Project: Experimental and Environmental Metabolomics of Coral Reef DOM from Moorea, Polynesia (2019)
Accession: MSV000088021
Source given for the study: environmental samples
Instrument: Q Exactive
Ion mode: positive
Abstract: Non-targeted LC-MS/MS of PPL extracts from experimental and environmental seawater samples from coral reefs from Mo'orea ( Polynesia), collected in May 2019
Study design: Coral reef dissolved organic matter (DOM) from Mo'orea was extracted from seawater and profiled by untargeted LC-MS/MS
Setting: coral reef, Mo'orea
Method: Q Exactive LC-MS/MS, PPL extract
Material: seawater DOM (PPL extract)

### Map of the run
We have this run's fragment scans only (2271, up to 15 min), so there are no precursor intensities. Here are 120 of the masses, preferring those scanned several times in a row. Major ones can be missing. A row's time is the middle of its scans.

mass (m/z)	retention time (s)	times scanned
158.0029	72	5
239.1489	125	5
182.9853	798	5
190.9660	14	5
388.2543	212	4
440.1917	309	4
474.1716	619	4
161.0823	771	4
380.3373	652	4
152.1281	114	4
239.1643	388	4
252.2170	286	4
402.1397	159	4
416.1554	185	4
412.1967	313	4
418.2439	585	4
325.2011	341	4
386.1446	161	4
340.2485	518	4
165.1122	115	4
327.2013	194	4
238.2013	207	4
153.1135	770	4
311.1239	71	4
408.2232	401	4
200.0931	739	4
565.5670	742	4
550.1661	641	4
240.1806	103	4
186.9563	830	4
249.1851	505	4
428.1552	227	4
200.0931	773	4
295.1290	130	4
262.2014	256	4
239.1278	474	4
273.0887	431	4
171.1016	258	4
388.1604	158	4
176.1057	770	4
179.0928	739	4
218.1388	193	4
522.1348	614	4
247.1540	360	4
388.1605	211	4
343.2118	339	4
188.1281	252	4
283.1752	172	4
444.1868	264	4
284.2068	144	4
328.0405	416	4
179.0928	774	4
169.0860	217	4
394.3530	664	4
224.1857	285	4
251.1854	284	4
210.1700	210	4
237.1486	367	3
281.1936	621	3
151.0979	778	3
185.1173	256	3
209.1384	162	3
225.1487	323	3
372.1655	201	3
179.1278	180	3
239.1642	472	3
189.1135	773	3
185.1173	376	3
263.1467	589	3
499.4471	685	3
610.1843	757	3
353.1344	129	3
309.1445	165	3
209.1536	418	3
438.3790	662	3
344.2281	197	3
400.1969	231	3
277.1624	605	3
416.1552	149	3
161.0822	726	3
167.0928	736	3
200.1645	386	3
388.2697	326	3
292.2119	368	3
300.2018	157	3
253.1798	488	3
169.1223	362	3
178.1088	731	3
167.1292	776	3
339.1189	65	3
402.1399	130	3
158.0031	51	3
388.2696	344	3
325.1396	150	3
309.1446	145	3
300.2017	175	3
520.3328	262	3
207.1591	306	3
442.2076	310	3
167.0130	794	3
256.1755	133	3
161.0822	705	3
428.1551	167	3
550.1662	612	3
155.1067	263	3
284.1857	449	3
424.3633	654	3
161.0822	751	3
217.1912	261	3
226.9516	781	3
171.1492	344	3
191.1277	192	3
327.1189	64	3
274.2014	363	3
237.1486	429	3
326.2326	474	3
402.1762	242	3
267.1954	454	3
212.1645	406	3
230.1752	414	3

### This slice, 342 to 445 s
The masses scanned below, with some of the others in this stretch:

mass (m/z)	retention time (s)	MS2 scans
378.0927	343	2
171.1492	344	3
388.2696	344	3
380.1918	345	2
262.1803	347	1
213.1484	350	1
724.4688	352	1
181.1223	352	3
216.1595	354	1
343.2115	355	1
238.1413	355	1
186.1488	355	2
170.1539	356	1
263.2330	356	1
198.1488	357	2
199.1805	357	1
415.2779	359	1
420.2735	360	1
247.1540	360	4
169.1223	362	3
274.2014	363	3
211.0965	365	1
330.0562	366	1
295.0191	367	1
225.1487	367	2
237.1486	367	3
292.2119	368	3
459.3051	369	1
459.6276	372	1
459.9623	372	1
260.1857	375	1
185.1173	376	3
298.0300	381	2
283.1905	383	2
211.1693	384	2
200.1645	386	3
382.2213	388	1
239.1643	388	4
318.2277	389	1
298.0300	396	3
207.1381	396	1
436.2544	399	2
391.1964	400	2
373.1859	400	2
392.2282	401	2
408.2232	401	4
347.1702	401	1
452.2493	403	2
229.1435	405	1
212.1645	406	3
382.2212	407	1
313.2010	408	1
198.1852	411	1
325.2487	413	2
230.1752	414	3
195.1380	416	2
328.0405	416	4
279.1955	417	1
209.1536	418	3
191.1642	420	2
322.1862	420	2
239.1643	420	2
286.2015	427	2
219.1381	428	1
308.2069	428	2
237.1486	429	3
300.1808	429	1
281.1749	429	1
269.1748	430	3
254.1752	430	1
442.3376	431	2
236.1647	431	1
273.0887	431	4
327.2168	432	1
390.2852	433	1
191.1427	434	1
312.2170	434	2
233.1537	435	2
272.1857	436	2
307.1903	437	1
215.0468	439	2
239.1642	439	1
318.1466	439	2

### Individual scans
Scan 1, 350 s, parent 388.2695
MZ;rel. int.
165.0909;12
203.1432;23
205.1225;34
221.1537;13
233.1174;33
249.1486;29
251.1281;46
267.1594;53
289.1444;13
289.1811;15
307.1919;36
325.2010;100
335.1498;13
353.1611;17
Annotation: Likely formula C20H34O6 ([M+NH4]+, ion C20H38NO6+).

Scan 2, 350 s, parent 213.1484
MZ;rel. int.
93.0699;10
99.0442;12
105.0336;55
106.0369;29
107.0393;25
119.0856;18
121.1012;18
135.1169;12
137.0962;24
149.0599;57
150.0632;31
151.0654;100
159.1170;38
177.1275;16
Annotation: Likely formula C12H20O3 ([M+H]+, ion C12H21O3+). Some main peaks are unassigned, so the spectrum may be mixed.

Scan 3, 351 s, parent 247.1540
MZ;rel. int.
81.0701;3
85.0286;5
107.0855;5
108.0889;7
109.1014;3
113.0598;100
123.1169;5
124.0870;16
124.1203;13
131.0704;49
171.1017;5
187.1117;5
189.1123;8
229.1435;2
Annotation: Likely formula C12H22O5 ([M+H]+, ion C12H23O5+). Confidence 0.81.
Peaks:
- 85.0286 C4H5O2+
- 107.0855 C8H11+
- 113.0598 C6H9O2+
- 123.1169 C9H15+
- 131.0704 C6H11O3+
- 171.1017 C9H15O3+ (loss of C3H8O2)
- 189.1123 C9H17O4+ (loss of C3H6O)

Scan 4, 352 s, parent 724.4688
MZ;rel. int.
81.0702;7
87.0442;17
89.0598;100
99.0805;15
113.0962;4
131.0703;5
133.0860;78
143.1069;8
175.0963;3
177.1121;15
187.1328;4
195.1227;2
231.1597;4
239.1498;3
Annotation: Tentative composition C32H70NO16+. Confidence 0.59.
Structure candidates for C32H66O16 [M+NH4]+, most likely first:
- OCCOCCOCCOCCOCCOCCOCCOCCCCOCCOCCOCCOCCOCCOCCOCCO (in silico): 0.11
- CCOCCOCCOCCOCCOCCOCCOCCOCCOCCOCCOCCOCCOCCOCCOCCO: 0.04
- not listed: 0.85
Peaks:
- 81.0702 C6H9+
- 87.0442 C4H7O2+
- 89.0598 C4H9O2+
- 99.0805 C6H11O+
- 113.0962 C7H13O+
- 131.0703 C6H11O3+
- 133.0860 C6H13O3+
- 143.1069 C8H15O2+
- 177.1121 C8H17O4+
- 231.1597 C12H23O4+

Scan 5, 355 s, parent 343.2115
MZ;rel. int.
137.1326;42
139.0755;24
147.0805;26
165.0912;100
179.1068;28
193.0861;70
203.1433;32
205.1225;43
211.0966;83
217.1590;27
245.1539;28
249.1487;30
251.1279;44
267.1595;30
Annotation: Likely formula C18H30O6 ([M+H]+, ion C18H31O6+). Confidence 0.79.
Peaks:
- 137.1326 C10H17+
- 139.0755 C8H11O2+
- 147.0805 C10H11O+
- 165.0912 C10H13O2+
- 179.1068 C11H15O2+
- 211.0966 C11H15O4+
- 217.1590 C15H21O+
- 245.1539 C16H21O2+
- 249.1487 C15H21O3+
- 267.1595 C15H23O4+ (loss of C3H8O2)

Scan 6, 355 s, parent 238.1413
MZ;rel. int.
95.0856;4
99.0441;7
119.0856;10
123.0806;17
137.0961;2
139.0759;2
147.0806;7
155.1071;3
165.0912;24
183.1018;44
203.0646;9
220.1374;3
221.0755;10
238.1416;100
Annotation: Tentative composition C11H21NNaO3+. This ion alone may not settle the call. Confidence 0.82.
Peaks:
- 95.0856 C7H11+
- 99.0441 C5H7O2+
- 119.0856 C9H11+
- 123.0806 C8H11O+
- 137.0961 C9H13O+
- 139.0759 C8H11O2+
- 147.0806 C10H11O+
- 155.1071 C9H15O2+ (loss of C2H6NNaO)
- 165.0912 C10H13O2+
- 183.1018 C10H15O3+
- 238.1416 C11H21NNaO3+ (precursor)

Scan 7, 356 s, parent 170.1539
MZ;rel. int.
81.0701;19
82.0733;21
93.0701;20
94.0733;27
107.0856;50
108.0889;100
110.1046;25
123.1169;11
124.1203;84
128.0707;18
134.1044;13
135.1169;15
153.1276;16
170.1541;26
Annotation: Composition C10H20NO+; not identified further. This scan alone may not settle the call. Some main peaks are unassigned, so the spectrum may be mixed.

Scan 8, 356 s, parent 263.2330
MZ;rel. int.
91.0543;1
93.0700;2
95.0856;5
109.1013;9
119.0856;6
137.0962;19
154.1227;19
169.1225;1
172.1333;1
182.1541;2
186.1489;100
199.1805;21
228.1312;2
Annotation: Candidate ion formulas, none certain: C13H31N2O3+ 0.51. If C13H31N2O3+: fragments: 199.1805 C11H23N2O+, 186.1489 C10H20NO2+, 137.0962 C9H13O+, 119.0856 C9H11+, 109.1013 C8H13+, 95.0856 C7H11+.

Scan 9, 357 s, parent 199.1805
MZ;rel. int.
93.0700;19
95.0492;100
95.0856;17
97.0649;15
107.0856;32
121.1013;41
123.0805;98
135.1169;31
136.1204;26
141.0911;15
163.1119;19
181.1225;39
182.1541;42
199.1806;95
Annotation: Tentative composition C11H23N2O+. Confidence 0.75.
Peaks:
- 93.0700 C7H9+
- 95.0492 C6H7O+
- 95.0856 C7H11+
- 97.0649 C6H9O+
- 107.0856 C8H11+
- 121.1013 C9H13+
- 135.1169 C10H15+
- 182.1541 C11H20NO+ (loss of NH3)
- 199.1806 C11H23N2O+ (precursor)

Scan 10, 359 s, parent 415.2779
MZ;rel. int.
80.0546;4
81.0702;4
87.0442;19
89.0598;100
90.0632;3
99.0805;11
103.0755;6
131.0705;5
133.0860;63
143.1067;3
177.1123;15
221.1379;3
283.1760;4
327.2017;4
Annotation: Low-mass fragments fit 133.0860 C6H13O3+, 131.0705 C6H11O3+, 103.0755 C5H11O2+, 99.0805 C6H11O+, 89.0598 C4H9O2+, 87.0442 C4H7O2+.

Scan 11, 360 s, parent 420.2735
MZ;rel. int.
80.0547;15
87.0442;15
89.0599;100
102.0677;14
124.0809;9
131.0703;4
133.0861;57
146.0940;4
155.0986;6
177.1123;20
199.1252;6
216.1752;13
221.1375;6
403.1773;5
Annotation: Candidate ion formulas, none certain: C24H38NO5+ 0.15. Low-mass fragments fit 133.0861 C6H13O3+, 89.0599 C4H9O2+, 87.0442 C4H7O2+.

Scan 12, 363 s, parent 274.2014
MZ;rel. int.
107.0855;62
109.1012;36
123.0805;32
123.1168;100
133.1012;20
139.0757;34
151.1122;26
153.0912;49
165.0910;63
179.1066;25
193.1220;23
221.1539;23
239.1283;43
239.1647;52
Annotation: Likely formula C14H24O4 ([M+NH4]+, ion C14H28NO4+). Confidence 0.87.
Peaks:
- 107.0855 C8H11+
- 109.1012 C8H13+
- 123.0805 C8H11O+
- 123.1168 C9H15+
- 133.1012 C10H13+
- 139.0757 C8H11O2+
- 179.1066 C11H15O2+
- 193.1220 C12H17O2+
- 221.1539 C14H21O2+ (loss of 2 H2O + NH3)
- 239.1647 C14H23O3+ (loss of H2O + NH3)

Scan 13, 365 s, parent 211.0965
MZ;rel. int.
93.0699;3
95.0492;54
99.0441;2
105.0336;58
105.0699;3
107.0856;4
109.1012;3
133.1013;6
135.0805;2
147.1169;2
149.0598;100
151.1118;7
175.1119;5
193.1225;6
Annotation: Tentatively 2-(2-Hydroxyethoxy)ethyl benzoate, O=C(OCCOCCO)c1ccccc1 or a related isomer (C11H14O4, [M+H]+). Confidence 0.52. Likely class: Benzene and substituted derivatives.
Structure candidates for C11H14O4 [M+H]+, most likely first:
- 2-(2-Hydroxyethoxy)ethyl benzoate, O=C(OCCOCCO)c1ccccc1: 0.34
- not listed: 0.66
Peaks:
- 95.0492 C6H7O+
- 105.0336 C7H5O+
- 133.1013 C10H13+ (loss of CH2O4)
- 149.0598 C9H9O2+ (loss of C2H6O2)

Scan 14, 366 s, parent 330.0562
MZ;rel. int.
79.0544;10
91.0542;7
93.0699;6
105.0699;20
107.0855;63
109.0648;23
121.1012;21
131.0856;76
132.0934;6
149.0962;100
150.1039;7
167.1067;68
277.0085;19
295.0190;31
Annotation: Candidate ion formulas, none certain: C7H18NNaO10P+ 0.09; C14H17ClNO4S+ 0.08. Mass differences fit H2O + NH3 to 295.0190. Low-mass fragments fit 121.1012 C9H13+, 109.0648 C7H9O+, 107.0855 C8H11+, 105.0699 C8H9+, 93.0699 C7H9+, 91.0542 C7H7+, 79.0544 C6H7+.

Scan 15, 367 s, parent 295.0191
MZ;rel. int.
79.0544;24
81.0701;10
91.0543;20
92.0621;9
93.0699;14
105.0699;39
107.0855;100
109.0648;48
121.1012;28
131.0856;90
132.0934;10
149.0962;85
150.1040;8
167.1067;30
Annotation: Low-mass fragments fit 93.0699 C7H9+, 91.0543 C7H7+, 81.0701 C6H9+, 79.0544 C6H7+.

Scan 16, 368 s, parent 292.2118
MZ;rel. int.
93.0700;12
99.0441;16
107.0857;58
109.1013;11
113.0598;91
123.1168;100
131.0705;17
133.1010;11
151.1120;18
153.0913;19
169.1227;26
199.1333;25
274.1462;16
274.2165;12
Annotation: Tentative composition C14H30NO5+. Confidence 0.76.
Peaks:
- 93.0700 C7H9+
- 99.0441 C5H7O2+
- 107.0857 C8H11+
- 109.1013 C8H13+
- 113.0598 C6H9O2+
- 123.1168 C9H15+
- 131.0705 C6H11O3+
- 133.1010 C10H13+
- 151.1120 C10H15O+
- 153.0913 C9H13O2+
- 199.1333 C11H19O3+

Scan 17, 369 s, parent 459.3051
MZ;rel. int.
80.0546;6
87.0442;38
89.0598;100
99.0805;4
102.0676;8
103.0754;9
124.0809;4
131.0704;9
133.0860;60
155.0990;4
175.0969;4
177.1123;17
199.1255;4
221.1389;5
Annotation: Low-mass fragments fit 133.0860 C6H13O3+, 131.0704 C6H11O3+, 103.0754 C5H11O2+, 89.0598 C4H9O2+, 87.0442 C4H7O2+.

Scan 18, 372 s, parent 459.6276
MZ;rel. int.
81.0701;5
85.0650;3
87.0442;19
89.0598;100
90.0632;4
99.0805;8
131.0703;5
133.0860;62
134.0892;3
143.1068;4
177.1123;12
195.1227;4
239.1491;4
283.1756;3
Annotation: Low-mass fragments fit 133.0860 C6H13O3+, 99.0805 C6H11O+, 89.0598 C4H9O2+, 87.0442 C4H7O2+, 81.0701 C6H9+.

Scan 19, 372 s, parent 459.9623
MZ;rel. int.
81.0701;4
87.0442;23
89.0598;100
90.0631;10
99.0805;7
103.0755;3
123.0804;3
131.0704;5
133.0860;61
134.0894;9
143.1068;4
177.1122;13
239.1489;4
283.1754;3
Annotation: Low-mass fragments fit 133.0860 C6H13O3+, 131.0704 C6H11O3+, 99.0805 C6H11O+, 89.0598 C4H9O2+, 87.0442 C4H7O2+.

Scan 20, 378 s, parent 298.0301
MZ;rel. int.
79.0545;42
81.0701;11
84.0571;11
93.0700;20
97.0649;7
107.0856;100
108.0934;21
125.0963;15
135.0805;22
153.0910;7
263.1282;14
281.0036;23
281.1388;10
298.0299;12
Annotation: Candidate ion formulas, none certain: C13H13ClNO3S+ 0.50. Mass differences fit NH3 to 281.0036. Low-mass fragments fit 97.0649 C6H9O+, 93.0700 C7H9+, 81.0701 C6H9+, 79.0545 C6H7+.

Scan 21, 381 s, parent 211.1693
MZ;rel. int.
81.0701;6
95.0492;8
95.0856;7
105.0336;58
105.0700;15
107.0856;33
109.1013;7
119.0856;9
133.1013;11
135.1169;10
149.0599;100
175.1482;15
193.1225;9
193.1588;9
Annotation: Likely formula C13H22O2 ([M+H]+, ion C13H23O2+).

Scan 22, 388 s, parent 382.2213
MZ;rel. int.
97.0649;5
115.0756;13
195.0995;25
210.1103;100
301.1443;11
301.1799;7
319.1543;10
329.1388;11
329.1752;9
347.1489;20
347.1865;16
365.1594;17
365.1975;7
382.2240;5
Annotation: Likely formula C20H28O6 ([M+NH4]+, ion C20H32NO6+). This scan alone may not settle the call. Confidence 0.87.
Peaks:
- 97.0649 C6H9O+
- 115.0756 C6H11O2+
- 301.1443 C18H21O4+
- 301.1799 C19H25O3+
- 319.1543 C18H23O5+
- 329.1752 C20H25O4+ (loss of 2 H2O + NH3)
- 347.1865 C20H27O5+ (loss of H2O + NH3)
- 382.2240 C20H32NO6+ (precursor)

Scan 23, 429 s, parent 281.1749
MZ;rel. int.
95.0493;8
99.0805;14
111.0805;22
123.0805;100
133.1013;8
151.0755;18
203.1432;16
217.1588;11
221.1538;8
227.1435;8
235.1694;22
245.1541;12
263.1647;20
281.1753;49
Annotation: Composition C16H25O4+; not identified further. Confidence 1.00.
Peaks:
- 95.0493 C6H7O+
- 99.0805 C6H11O+
- 111.0805 C7H11O+
- 123.0805 C8H11O+
- 133.1013 C10H13+
- 151.0755 C9H11O2+
- 203.1432 C14H19O+ (loss of C2H6O3)
- 217.1588 C15H21O+ (loss of CH2O2 + H2O)
- 221.1538 C14H21O2+ (loss of C2H4O2)
- 227.1435 C16H19O+ (loss of 3 H2O)
- 235.1694 C15H23O2+ (loss of CH2O2)
- 245.1541 C16H21O2+ (loss of 2 H2O)
- 263.1647 C16H23O3+ (loss of H2O)
- 281.1753 C16H25O4+ (precursor)

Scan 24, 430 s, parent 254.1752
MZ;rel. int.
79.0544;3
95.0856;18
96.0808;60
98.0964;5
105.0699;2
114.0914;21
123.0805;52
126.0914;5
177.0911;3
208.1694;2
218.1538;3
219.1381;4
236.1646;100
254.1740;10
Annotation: Composition C14H24NO3+; not identified further. Confidence 1.00.
Peaks:
- 95.0856 C7H11+
- 96.0808 C6H10N+
- 98.0964 C6H12N+
- 114.0914 C6H12NO+
- 123.0805 C8H11O+
- 126.0914 C7H12NO+
- 236.1646 C14H22NO2+ (loss of H2O)
- 254.1740 C14H24NO3+ (precursor)

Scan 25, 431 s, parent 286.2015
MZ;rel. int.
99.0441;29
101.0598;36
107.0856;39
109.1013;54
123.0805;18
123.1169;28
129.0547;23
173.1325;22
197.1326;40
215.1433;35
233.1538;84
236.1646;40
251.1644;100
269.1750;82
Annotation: Composition C15H28NO4+; not identified further. Confidence 1.00.
Peaks:
- 99.0441 C5H7O2+
- 101.0598 C5H9O2+
- 107.0856 C8H11+
- 109.1013 C8H13+
- 123.0805 C8H11O+
- 123.1169 C9H15+
- 129.0547 C6H9O3+
- 173.1325 C13H17+
- 197.1326 C15H17+
- 215.1433 C15H19O+
- 233.1538 C15H21O2+ (loss of 2 H2O + NH3)
- 236.1646 C14H22NO2+
- 251.1644 C15H23O3+ (loss of H2O + NH3)
- 269.1750 C15H25O4+ (loss of NH3)

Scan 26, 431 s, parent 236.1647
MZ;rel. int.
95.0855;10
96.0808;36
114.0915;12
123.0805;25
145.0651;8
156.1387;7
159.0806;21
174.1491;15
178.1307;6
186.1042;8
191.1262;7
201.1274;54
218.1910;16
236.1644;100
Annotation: Composition C14H22NO2+; not identified further. Confidence 0.99.
Peaks:
- 95.0855 C7H11+
- 96.0808 C6H10N+
- 114.0915 C6H12NO+
- 123.0805 C8H11O+
- 156.1387 C9H18NO+ (loss of C5H4O)
- 159.0806 C11H11O+
- 186.1042 C13H14O+•
- 201.1274 C14H17O+ (loss of H2O + NH3)
- 236.1644 C14H22NO2+ (precursor)

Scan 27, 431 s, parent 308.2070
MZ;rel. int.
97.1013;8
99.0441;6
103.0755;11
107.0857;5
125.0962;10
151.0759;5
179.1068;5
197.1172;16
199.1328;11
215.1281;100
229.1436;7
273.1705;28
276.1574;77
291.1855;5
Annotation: Likely formula C14H26O6 ([M+NH4]+, ion C14H30NO6+). Confidence 0.95.
Structure candidates for C14H26O6 [M+NH4]+, most likely first:
- COCCOCCOC(=O)CCCCCCCC(=O)O (in silico): 0.13
- not listed: 0.87
Peaks:
- 97.1013 C7H13+
- 99.0441 C5H7O2+
- 103.0755 C5H11O2+
- 107.0857 C8H11+
- 125.0962 C8H13O+
- 151.0759 C9H11O2+
- 179.1068 C11H15O2+
- 197.1172 C11H17O3+
- 199.1328 C11H19O3+
- 215.1281 C11H19O4+
- 229.1436 C12H21O4+
- 273.1705 C14H25O5+ (loss of H2O + NH3)

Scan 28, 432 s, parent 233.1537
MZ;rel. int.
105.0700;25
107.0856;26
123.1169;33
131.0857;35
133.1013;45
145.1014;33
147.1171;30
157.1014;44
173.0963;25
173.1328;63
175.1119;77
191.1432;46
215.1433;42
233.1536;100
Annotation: Composition C15H21O2+; not identified further. Confidence 1.00.
Peaks:
- 105.0700 C8H9+
- 107.0856 C8H11+
- 123.1169 C9H15+
- 131.0857 C10H11+
- 133.1013 C10H13+
- 145.1014 C11H13+ (loss of C4H8O2)
- 147.1171 C11H15+ (loss of C4H6O2)
- 157.1014 C12H13+ (loss of C3H8O2)
- 173.0963 C12H13O+ (loss of C3H8O)
- 173.1328 C13H17+ (loss of C2H4O2)
- 175.1119 C12H15O+ (loss of C3H6O)
- 191.1432 C13H19O+ (loss of C2H2O)
- 215.1433 C15H19O+ (loss of H2O)
- 233.1536 C15H21O2+ (precursor)

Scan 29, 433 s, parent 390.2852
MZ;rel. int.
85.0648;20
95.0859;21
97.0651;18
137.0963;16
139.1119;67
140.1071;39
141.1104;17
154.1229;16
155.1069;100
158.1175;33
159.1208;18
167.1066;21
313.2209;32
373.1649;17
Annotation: Composition C20H40NO6+; not identified further. Confidence 0.96.
Peaks:
- 85.0648 C5H9O+
- 95.0859 C7H11+
- 97.0651 C6H9O+
- 137.0963 C9H13O+
- 139.1119 C9H15O+
- 154.1229 C9H16NO+
- 155.1069 C9H15O2+
- 158.1175 C8H16NO2+
- 167.1066 C10H15O2+

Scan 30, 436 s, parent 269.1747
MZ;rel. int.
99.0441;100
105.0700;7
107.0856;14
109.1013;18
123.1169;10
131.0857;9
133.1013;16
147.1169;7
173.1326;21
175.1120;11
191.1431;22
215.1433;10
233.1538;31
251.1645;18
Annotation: Composition C15H25O4+; not identified further. Confidence 1.00.
Peaks:
- 99.0441 C5H7O2+
- 105.0700 C8H9+
- 107.0856 C8H11+
- 109.1013 C8H13+
- 123.1169 C9H15+
- 131.0857 C10H11+
- 133.1013 C10H13+
- 147.1169 C11H15+
- 173.1326 C13H17+
- 175.1120 C12H15O+
- 191.1431 C13H19O+ (loss of C2H6O3)
- 215.1433 C15H19O+ (loss of 3 H2O)
- 233.1538 C15H21O2+ (loss of 2 H2O)
- 251.1645 C15H23O3+ (loss of H2O)

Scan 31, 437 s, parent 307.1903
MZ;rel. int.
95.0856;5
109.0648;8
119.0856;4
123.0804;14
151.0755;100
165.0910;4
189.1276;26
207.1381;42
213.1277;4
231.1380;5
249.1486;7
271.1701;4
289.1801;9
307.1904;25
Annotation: Composition C18H27O4+; not identified further. Confidence 1.00.
Peaks:
- 95.0856 C7H11+
- 109.0648 C7H9O+
- 119.0856 C9H11+
- 123.0804 C8H11O+
- 151.0755 C9H11O2+
- 165.0910 C10H13O2+
- 189.1276 C13H17O+
- 207.1381 C13H19O2+
- 213.1277 C15H17O+
- 231.1380 C15H19O2+ (loss of C3H8O2)
- 249.1486 C15H21O3+ (loss of C3H6O)
- 271.1701 C18H23O2+ (loss of 2 H2O)
- 289.1801 C18H25O3+ (loss of H2O)
- 307.1904 C18H27O4+ (precursor)

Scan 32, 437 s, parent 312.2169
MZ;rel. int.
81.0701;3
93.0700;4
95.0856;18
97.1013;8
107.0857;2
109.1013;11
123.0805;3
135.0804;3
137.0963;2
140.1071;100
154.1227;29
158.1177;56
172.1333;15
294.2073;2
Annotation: Composition C17H30NO4+; not identified further. Confidence 1.00.
Peaks:
- 95.0856 C7H11+
- 97.1013 C7H13+
- 109.1013 C8H13+
- 140.1071 C8H14NO+
- 154.1227 C9H16NO+
- 158.1177 C8H16NO2+
- 172.1333 C9H18NO2+

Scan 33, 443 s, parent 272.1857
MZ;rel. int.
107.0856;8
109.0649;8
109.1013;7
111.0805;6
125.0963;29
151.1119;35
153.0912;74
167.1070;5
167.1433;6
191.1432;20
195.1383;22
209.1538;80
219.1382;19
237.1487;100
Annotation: Composition C14H26NO4+; not identified further. Confidence 1.00.
Peaks:
- 107.0856 C8H11+
- 109.0649 C7H9O+
- 109.1013 C8H13+
- 111.0805 C7H11O+
- 125.0963 C8H13O+
- 151.1119 C10H15O+
- 153.0912 C9H13O2+
- 167.1070 C10H15O2+
- 167.1433 C11H19O+
- 191.1432 C13H19O+
- 195.1383 C12H19O2+ (loss of C2H7NO2)
- 209.1538 C13H21O2+ (loss of CH5NO2)
- 219.1382 C14H19O2+ (loss of 2 H2O + NH3)
- 237.1487 C14H21O3+ (loss of H2O + NH3)

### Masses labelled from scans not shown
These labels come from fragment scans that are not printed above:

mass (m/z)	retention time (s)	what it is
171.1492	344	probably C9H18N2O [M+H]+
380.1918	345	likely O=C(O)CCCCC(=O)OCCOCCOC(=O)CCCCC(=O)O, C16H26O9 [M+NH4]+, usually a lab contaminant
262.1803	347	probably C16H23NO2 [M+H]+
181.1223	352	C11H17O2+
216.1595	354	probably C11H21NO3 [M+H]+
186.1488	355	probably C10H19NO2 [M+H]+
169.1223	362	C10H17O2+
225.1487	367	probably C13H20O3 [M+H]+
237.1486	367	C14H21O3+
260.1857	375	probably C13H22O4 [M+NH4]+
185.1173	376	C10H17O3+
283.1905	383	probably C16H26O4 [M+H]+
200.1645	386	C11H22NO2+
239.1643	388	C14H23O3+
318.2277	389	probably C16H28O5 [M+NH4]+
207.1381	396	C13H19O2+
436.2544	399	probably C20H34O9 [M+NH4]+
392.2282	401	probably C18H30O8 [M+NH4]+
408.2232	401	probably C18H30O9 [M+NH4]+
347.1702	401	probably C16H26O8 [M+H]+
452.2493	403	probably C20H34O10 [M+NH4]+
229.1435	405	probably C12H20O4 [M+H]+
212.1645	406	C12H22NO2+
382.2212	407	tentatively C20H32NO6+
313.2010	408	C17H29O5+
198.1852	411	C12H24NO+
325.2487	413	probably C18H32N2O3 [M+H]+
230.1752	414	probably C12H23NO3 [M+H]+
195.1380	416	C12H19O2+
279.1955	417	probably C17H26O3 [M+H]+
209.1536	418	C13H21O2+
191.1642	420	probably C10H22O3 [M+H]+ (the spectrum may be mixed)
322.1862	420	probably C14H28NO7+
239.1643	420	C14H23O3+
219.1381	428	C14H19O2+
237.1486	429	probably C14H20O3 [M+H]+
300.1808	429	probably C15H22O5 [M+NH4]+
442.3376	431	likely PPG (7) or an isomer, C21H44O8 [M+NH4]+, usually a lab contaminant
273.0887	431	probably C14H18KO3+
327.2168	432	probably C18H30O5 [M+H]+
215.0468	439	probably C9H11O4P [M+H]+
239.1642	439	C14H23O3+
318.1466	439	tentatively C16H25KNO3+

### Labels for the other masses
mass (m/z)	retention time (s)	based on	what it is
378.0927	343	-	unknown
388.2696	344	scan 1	probably C20H34O6 [M+NH4]+
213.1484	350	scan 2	probably C12H20O3 [M+H]+ (the spectrum may be mixed)
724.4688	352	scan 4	tentatively C32H70NO16+, in a PEG-type series, so probably a contaminant
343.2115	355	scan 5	probably C18H30O6 [M+H]+
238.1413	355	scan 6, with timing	probably [M+Na]+ of the molecule that gives 216.1595 (C11H21NO3)
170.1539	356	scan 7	probably C10H20NO+ (the spectrum may be mixed)
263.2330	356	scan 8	unknown
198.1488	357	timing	probably [M+H-H2O]+ of the molecule that gives 216.1595 (C11H21NO3)
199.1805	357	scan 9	tentatively C11H23N2O+
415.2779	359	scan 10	unknown
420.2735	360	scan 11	unknown
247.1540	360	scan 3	probably C12H22O5 [M+H]+
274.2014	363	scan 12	probably C14H24O4 [M+NH4]+
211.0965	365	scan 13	tentatively 2-(2-Hydroxyethoxy)ethyl benzoate or an isomer, C11H14O4 [M+H]+, usually a lab contaminant
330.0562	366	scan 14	unknown
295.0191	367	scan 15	unknown
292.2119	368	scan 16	tentatively C14H30NO5+
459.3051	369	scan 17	unknown
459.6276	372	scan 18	unknown
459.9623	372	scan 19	unknown
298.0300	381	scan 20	unknown
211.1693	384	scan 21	probably C13H22O2 [M+H]+
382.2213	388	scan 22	probably C20H28O6 [M+NH4]+
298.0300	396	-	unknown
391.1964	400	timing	probably [M+H]+ of the molecule that gives 408.2232 (C18H30O9)
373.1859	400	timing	probably [M+H-H2O]+ of the molecule that gives 408.2232 (C18H30O9)
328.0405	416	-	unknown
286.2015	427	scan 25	C15H28NO4+
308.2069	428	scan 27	probably C14H26O6 [M+NH4]+
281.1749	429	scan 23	C16H25O4+
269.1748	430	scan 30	C15H25O4+
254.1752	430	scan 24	C14H24NO3+
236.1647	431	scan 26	C14H22NO2+
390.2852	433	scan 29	C20H40NO6+
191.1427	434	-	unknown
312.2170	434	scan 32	C17H30NO4+
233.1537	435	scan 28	C15H21O2+
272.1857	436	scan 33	C14H26NO4+
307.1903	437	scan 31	C18H27O4+

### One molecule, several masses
- At 354 s, 3 masses probably come from one molecule, C11H21NO3: 216.1595 [M+H]+, 238.1413 [M+Na]+ and 198.1488 [M+H-H2O]+.
- At 401 s, 3 masses probably come from one molecule, C18H30O9: 408.2232 [M+NH4]+, 391.1964 [M+H]+ and 373.1859 [M+H-H2O]+.